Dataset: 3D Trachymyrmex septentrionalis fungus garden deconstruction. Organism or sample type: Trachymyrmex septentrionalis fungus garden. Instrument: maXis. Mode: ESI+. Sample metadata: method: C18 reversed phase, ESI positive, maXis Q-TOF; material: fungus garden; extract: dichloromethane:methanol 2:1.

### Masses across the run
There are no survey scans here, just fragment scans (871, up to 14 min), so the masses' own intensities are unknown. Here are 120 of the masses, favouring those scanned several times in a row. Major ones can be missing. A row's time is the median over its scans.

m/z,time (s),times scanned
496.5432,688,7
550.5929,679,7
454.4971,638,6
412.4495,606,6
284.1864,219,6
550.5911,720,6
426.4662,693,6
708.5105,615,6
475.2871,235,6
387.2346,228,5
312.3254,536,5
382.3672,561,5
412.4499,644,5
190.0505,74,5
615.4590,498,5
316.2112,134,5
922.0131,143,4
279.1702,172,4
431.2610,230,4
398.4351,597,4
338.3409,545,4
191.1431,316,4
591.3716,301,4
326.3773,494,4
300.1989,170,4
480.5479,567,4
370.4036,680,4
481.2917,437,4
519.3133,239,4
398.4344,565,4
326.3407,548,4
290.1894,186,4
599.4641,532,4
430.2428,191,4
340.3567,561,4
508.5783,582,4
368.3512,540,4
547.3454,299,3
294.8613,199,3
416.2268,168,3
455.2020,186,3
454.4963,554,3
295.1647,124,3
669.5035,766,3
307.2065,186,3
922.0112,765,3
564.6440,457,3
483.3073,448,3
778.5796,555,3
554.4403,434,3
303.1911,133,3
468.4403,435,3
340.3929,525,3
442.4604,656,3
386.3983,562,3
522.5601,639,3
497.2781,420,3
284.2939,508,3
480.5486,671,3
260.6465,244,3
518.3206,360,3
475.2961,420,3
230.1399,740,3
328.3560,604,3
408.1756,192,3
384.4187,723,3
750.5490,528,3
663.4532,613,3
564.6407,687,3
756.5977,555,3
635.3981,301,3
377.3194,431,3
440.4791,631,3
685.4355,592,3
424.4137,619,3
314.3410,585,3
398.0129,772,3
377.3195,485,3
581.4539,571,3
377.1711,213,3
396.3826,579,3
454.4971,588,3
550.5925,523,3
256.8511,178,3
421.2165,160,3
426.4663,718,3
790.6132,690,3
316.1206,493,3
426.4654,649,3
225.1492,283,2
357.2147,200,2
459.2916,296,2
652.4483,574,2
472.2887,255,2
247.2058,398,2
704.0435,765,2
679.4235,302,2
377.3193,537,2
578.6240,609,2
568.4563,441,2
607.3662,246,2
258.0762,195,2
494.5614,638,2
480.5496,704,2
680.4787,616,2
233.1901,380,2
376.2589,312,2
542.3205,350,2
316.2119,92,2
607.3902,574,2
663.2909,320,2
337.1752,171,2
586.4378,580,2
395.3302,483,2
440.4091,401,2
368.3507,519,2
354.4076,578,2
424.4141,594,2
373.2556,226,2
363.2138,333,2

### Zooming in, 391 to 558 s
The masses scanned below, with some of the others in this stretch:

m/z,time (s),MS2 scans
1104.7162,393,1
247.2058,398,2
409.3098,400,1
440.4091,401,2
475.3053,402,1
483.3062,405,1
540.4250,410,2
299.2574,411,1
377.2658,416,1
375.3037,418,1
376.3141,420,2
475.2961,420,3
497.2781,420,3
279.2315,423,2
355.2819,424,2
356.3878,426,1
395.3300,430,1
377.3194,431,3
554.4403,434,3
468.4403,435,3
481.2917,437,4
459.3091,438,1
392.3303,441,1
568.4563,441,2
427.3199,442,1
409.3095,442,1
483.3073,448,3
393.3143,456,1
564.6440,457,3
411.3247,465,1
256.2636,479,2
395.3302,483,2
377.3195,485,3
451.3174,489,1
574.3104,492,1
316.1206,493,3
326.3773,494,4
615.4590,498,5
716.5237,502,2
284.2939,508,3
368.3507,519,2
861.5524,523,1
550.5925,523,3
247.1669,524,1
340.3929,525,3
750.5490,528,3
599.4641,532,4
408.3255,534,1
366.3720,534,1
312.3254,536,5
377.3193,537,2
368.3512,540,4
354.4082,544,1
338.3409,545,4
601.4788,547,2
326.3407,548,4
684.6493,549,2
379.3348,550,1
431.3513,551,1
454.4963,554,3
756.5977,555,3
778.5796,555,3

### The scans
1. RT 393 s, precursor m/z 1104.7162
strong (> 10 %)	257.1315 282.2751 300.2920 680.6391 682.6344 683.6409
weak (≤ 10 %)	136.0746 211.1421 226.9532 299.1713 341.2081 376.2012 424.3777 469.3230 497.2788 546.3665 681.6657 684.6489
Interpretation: Likely formula C54H106NO19P ([M+H]+, ion C54H107NO19P+). Estimated probability 0.75.
Annotated peaks: 682.6344 = C42H84NO5+; 424.3777 = C26H50NO3+; 341.2081 = C15H34O6P+; 300.2920 = C18H38NO2+; 299.1713 = C12H27O8+; 257.1315 = C13H22O3P+
Candidates for C54H106NO19P [M+H]+, with the chance of each: MIPC-D (C24), CCCCCCCCCCCCCCCCCCCCCC(O)C(O)C(=O)NC(COP(=O)(O)OC1C(O)C(O)C(O)C(O)C1OC1OC(CO)C(O)C(O)C1O)C(O)C(O)CCCCCCCCCCCCCC, p=0.38; something else, p=0.62

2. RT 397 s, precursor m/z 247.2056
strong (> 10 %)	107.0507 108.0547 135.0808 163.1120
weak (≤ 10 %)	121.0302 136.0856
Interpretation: Tentative composition C17H27O+. Much of the strong signal is not assigned to this ion.

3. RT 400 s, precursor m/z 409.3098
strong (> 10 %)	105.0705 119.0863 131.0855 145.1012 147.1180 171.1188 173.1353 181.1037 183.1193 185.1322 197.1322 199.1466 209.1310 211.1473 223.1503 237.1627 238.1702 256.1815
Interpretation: Tentative composition C28H41O2+.

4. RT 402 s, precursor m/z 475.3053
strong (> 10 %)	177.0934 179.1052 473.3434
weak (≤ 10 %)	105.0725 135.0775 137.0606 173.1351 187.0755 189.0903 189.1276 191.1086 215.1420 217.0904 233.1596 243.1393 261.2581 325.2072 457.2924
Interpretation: Tentative composition C28H43O6+. This scan alone may not settle the call. Much of the strong signal is not assigned to this ion.

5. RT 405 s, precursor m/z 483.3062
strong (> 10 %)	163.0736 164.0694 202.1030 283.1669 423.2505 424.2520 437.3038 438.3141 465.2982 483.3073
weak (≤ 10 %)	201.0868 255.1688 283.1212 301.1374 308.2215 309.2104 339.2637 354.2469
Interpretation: Mass differences fit H2O to 465.2982, CH2O2 to 437.3038.

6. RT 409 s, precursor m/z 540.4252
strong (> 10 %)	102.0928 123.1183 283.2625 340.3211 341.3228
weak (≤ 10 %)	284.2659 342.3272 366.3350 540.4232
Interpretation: Likely formula C31H57NO6 ([M+H]+, ion C31H58NO6+). Estimated probability 0.81. Class: Fatty Acyls.
Annotated peaks: 540.4232 = precursor; 340.3211 = C21H42NO2+; 283.2625 = C18H35O2+; 123.1183 = C9H15+; 102.0928 = C5H12NO+
Candidates for C31H57NO6 [M+H]+, with the chance of each: CCCCCCCCCCCCCCCC(=O)OCCN1C(C)(C)CC(OC(=O)CCC(=O)O)CC1(C)C (in silico), p=0.23; something else, p=0.77

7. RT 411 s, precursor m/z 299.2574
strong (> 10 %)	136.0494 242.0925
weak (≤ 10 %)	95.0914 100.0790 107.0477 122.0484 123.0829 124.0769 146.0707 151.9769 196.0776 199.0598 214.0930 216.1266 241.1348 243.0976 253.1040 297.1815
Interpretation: Tentative composition C18H35O3+. This scan alone may not settle the call. Much of the strong signal is not assigned to this ion.

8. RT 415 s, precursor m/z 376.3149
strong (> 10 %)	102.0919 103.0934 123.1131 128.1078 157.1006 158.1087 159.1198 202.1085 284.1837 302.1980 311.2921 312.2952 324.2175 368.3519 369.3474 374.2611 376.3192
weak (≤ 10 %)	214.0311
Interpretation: Small ions: 128.1078 C7H14NO+.

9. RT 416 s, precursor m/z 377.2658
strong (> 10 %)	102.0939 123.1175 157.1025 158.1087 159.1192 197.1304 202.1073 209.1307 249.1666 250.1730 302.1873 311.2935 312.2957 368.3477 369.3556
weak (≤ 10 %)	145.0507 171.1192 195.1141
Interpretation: Composition C21H38NaO4+; not identified further. Another ion of the same compound would help confirm this. Much of the strong signal is not assigned to this ion.

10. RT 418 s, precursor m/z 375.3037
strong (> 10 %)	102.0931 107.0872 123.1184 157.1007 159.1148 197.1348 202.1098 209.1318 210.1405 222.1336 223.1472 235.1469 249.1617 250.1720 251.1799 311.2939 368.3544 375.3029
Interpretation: Tentative composition C28H39+. This scan alone may not settle the call.

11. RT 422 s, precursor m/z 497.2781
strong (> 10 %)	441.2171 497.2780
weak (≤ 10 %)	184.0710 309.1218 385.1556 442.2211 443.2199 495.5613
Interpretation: Tentatively Cc1c(C)c(S(=O)(=O)NC(N)=NCCCC(N)C(=O)OC(C)(C)C)c(C)c2c1OC(C)(C)CC2 (C24H40N4O5S, [M+H]+). This scan alone may not settle the call. Estimated probability 0.54.
Annotated peaks: 497.2780 = precursor; 441.2171 = C20H33N4O5S+ (C4H8 lost); 385.1556 = C16H25N4O5S+
Candidates for C24H40N4O5S [M+H]+, with the chance of each: Cc1c(C)c(S(=O)(=O)NC(N)=NCCCC(N)C(=O)OC(C)(C)C)c(C)c2c1OC(C)(C)CC2, p=0.54; something else, p=0.46

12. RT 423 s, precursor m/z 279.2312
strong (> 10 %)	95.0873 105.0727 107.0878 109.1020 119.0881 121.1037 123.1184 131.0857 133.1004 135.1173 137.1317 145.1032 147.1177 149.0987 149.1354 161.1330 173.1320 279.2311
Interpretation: Composition C18H31O2+; not identified further. This scan alone may not settle the call. Much of the strong signal is not assigned to this ion.

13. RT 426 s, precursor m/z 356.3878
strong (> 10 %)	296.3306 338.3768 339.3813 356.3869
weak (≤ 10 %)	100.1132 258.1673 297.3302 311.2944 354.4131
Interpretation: Composition C23H50NO+; not identified further. This scan alone may not settle the call.

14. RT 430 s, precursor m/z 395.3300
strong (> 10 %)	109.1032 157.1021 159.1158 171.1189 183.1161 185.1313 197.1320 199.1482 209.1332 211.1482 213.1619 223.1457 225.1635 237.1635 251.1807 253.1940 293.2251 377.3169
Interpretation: Tentative composition C28H43O+. Another ion of the same compound would help confirm this. Estimated probability 0.67.
Annotated peaks: 251.1807 = C19H23+; 237.1635 = C18H21+; 225.1635 = C17H21+; 211.1482 = C16H19+; 209.1332 = C16H17+; 199.1482 = C15H19+; 197.1320 = C15H17+; 157.1021 = C12H13+

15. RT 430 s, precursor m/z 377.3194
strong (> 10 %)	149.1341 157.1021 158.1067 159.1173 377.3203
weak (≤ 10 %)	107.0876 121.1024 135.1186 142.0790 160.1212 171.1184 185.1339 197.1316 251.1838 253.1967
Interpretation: Tentative composition C28H41+. Estimated probability 0.75.
Annotated peaks: 377.3203 = precursor; 253.1967 = C19H25+; 185.1339 = C14H17+; 171.1184 = C13H15+; 159.1173 = C12H15+; 157.1021 = C12H13+; 149.1341 = C11H17+; 121.1024 = C9H13+

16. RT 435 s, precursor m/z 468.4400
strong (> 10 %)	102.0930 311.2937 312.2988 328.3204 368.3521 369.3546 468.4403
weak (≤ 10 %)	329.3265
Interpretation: Tentatively CCCCCCCCCCCCCCCCCC(=O)OCCN1C(C)(C)CC(O)CC1(C)C or a related isomer (C29H57NO3, [M+H]+). Estimated probability 0.63. Class: Fatty Acyls.
Annotated peaks: 468.4403 = precursor; 368.3521 = C23H46NO2+; 328.3204 = C20H42NO2+; 311.2937 = C20H39O2+

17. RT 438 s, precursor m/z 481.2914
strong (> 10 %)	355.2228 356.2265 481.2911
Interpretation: Tentative composition C28H42NaO5+. This scan alone may not settle the call.

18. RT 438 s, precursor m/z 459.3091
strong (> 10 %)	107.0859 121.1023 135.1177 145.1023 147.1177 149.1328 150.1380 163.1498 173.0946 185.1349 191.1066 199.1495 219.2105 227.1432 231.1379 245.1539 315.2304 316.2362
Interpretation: Likely formula C28H42O5 ([M+H]+, ion C28H43O5+). Estimated probability 0.85.
Annotated peaks: 245.1539 = C16H21O2+; 231.1379 = C15H19O2+; 227.1432 = C16H19O+; 219.2105 = C16H27+; 199.1495 = C15H19+; 191.1066 = C12H15O2+; 163.1498 = C12H19+; 149.1328 = C11H17+; 147.1177 = C11H15+; 145.1023 = C11H13+; 135.1177 = C10H15+; 121.1023 = C9H13+; 107.0859 = C8H11+
Candidates for C28H42O5 [M+H]+, with the chance of each: Chaxine B, CC(C)C(C)C=CC(C)C1CCC2C(=CC(=O)OC3(C)CCC(O)CC3=O)C(=O)CCC21C, p=0.19; something else, p=0.81

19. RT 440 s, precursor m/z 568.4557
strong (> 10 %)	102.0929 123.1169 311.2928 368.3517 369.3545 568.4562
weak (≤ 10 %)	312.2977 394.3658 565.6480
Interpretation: Likely formula C33H61NO6 ([M+H]+, ion C33H62NO6+). This scan alone may not settle the call. Estimated probability 0.79.
Annotated peaks: 568.4562 = precursor; 368.3517 = C23H46NO2+; 123.1169 = C9H15+
Candidates for C33H61NO6 [M+H]+, with the chance of each: CCCCCCCCCCCCCCCCCC(=O)OCCN1C(C)(C)CC(OC(=O)CCC(=O)O)CC1(C)C (in silico), p=0.15; something else, p=0.85

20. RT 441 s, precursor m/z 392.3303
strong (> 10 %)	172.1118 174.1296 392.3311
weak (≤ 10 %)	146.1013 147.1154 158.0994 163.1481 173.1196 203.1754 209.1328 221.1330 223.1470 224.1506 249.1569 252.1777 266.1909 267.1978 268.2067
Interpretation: Tentative composition C28H42N+. Estimated probability 0.58.
Annotated peaks: 392.3311 = precursor; 268.2067 = C19H26N+; 267.1978 = C19H25N+•; 266.1909 = C19H24N+; 221.1330 = C17H17+; 209.1328 = C16H17+; 173.1196 = C12H15N+•; 172.1118 = C12H14N+; 163.1481 = C12H19+

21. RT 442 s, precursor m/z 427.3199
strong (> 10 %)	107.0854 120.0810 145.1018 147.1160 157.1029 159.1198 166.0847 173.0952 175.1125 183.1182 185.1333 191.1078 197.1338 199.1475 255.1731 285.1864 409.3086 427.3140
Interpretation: Small ions: 145.1018 C11H13+, 120.0810 C8H10N+, 107.0854 C8H11+. Often a marker: 120.0810 (phenylalanine immonium); isomers are possible.

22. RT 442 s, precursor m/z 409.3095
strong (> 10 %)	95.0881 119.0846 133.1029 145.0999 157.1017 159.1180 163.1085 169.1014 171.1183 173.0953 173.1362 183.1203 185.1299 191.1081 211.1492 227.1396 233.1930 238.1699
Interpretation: Tentative composition C28H41O2+. Another ion of the same compound would help confirm this.

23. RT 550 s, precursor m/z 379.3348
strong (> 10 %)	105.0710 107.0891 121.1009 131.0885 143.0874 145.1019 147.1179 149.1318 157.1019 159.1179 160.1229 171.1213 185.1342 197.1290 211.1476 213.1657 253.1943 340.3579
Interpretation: Likely formula C28H46O2 ([M+H-2H2O]+, ion C28H43+). Estimated probability 0.74. Class: Steroids and steroid derivatives.
Annotated peaks: 253.1943 = C19H25+; 213.1657 = C16H21+; 211.1476 = C16H19+; 185.1342 = C14H17+; 159.1179 = C12H15+; 157.1019 = C12H13+; 147.1179 = C11H15+; 145.1019 = C11H13+; 121.1009 = C9H13+; 105.0710 = C8H9+

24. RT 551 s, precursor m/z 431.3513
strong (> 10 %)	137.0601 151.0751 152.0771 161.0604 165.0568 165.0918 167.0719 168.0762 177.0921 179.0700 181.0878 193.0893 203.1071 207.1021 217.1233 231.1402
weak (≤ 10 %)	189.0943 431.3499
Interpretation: Likely formula C28H46O3 ([M+H]+, ion C28H47O3+). Estimated probability 0.70.
Annotated peaks: 431.3499 = precursor; 231.1402 = C15H19O2+; 217.1233 = C14H17O2+; 207.1021 = C12H15O3+; 203.1071 = C13H15O2+; 181.0878 = C10H13O3+; 179.0700 = C10H11O3+; 177.0921 = C11H13O2+; 167.0719 = C9H11O3+; 165.0918 = C10H13O2+; 161.0604 = C10H9O2+; 151.0751 = C9H11O2+; 137.0601 = C8H9O2+
Candidates for C28H46O3 [M+H]+, with the chance of each: CC1=C(C)C2=C(CCC(C)(CCCC(C)CCCC(C)CCCC(C)C)O2)C(=O)C1=O, p=0.11; CC(=CCC1=C(O)C(C)=C(C)C(=O)C1=O)CCCC(C)CCCC(C)CCCC(C)C, p=0.06; Cc1c(O)cc2c(c1C)OC(C)(CCCC(C)CCCC(C)CCCC(C)C)CC2=O, p=0.05; Cc1c(O)cc2c(c1C=O)OC(C)(CCCC(C)CCCC(C)CCCC(C)C)CC2, p=0.03; something else, p=0.75

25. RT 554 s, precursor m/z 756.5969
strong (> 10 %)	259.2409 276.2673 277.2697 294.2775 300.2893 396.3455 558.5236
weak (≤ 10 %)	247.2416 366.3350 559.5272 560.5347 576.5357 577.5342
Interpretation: Tentative composition C43H82NO9+. Another ion of the same compound would help confirm this.

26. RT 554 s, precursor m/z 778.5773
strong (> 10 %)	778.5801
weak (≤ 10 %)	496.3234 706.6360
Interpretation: Likely formula C43H81NO9 ([M+Na]+, ion C43H81NNaO9+). Estimated probability 0.77. Class: Sphingolipids. This scan alone may not settle the call.
Annotated peaks: 778.5801 = precursor; 496.3234 = C25H47NNaO7+

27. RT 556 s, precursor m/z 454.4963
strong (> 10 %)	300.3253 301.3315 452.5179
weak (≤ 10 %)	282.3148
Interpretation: Tentative composition C30H64NO+. Estimated probability 0.81.
Annotated peaks: 300.3253 = C19H42NO+; 282.3148 = C19H40N+

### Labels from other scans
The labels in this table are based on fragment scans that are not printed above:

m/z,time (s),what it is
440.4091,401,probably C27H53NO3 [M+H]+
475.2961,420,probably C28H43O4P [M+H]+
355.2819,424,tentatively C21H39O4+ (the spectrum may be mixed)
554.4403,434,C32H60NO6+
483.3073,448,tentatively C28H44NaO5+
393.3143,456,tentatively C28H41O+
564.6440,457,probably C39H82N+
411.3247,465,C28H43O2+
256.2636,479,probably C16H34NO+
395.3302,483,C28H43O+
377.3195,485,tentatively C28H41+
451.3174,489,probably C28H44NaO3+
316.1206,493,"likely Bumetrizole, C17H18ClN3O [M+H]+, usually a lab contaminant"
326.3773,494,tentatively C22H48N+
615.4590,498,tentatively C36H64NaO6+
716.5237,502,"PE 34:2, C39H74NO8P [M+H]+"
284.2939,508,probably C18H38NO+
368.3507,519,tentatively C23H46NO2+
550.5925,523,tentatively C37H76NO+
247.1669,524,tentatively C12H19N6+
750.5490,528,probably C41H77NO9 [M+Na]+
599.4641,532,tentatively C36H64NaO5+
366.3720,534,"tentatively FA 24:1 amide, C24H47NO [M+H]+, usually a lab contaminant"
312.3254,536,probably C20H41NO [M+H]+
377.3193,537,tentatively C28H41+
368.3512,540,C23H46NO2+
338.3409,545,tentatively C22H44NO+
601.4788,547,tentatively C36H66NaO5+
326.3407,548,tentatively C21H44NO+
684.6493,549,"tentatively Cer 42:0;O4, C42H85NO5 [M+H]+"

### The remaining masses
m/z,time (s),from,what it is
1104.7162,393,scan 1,probably C54H106NO19P [M+H]+
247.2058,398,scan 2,tentatively C17H27O+ (the spectrum may be mixed)
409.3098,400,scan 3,tentatively C28H41O2+
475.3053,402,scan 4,tentatively C28H43O6+ (the spectrum may be mixed)
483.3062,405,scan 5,unknown
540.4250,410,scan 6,probably C31H57NO6 [M+H]+
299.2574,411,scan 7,tentatively C18H35O3+ (the spectrum may be mixed)
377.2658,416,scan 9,probably C21H38NaO4+ (the spectrum may be mixed)
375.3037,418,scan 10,tentatively C28H39+
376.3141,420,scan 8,unknown
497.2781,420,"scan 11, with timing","tentatively Cc1c(C)c(S(=O)(=O)NC(N)=NCCCC(N)C(=O)OC(C)(C)C)c(C)c2c1OC(C)(C)CC2, C24H40N4O5S [M+H]+, though it may just be [M+Na]+ of the molecule that gives 475.2961 (C28H43O4P)"
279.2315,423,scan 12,probably C18H31O2+ (the spectrum may be mixed)
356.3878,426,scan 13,probably C23H50NO+
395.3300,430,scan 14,tentatively C28H43O+
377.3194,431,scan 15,tentatively C28H41+
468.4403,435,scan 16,"tentatively CCCCCCCCCCCCCCCCCC(=O)OCCN1C(C)(C)CC(O)CC1(C)C or an isomer, C29H57NO3 [M+H]+, usually a lab contaminant"
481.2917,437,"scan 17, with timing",probably [M+Na]+ of the molecule that gives 459.3091 (C28H42O5)
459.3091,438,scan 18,probably C28H42O5 [M+H]+
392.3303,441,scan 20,tentatively C28H42N+
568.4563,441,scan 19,probably C33H61NO6 [M+H]+
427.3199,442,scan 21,unknown
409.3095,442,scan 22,tentatively C28H41O2+
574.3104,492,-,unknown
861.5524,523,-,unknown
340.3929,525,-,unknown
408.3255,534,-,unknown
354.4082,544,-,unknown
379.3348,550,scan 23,probably C28H46O2 [M+H-2H2O]+
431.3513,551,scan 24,probably C28H46O3 [M+H]+
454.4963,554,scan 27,tentatively C30H64NO+
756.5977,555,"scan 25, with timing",probably [M+H]+ of the molecule that gives 778.5796 (C43H81NO9)
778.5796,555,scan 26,probably C43H81NO9 [M+Na]+

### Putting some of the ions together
- At 438 s, 2 masses probably come from one molecule, C28H42O5: 459.3091 [M+H]+ and 481.2917 [M+Na]+.
- At 555 s, 2 masses probably come from one molecule, C43H81NO9: 778.5796 [M+Na]+ and 756.5977 [M+H]+.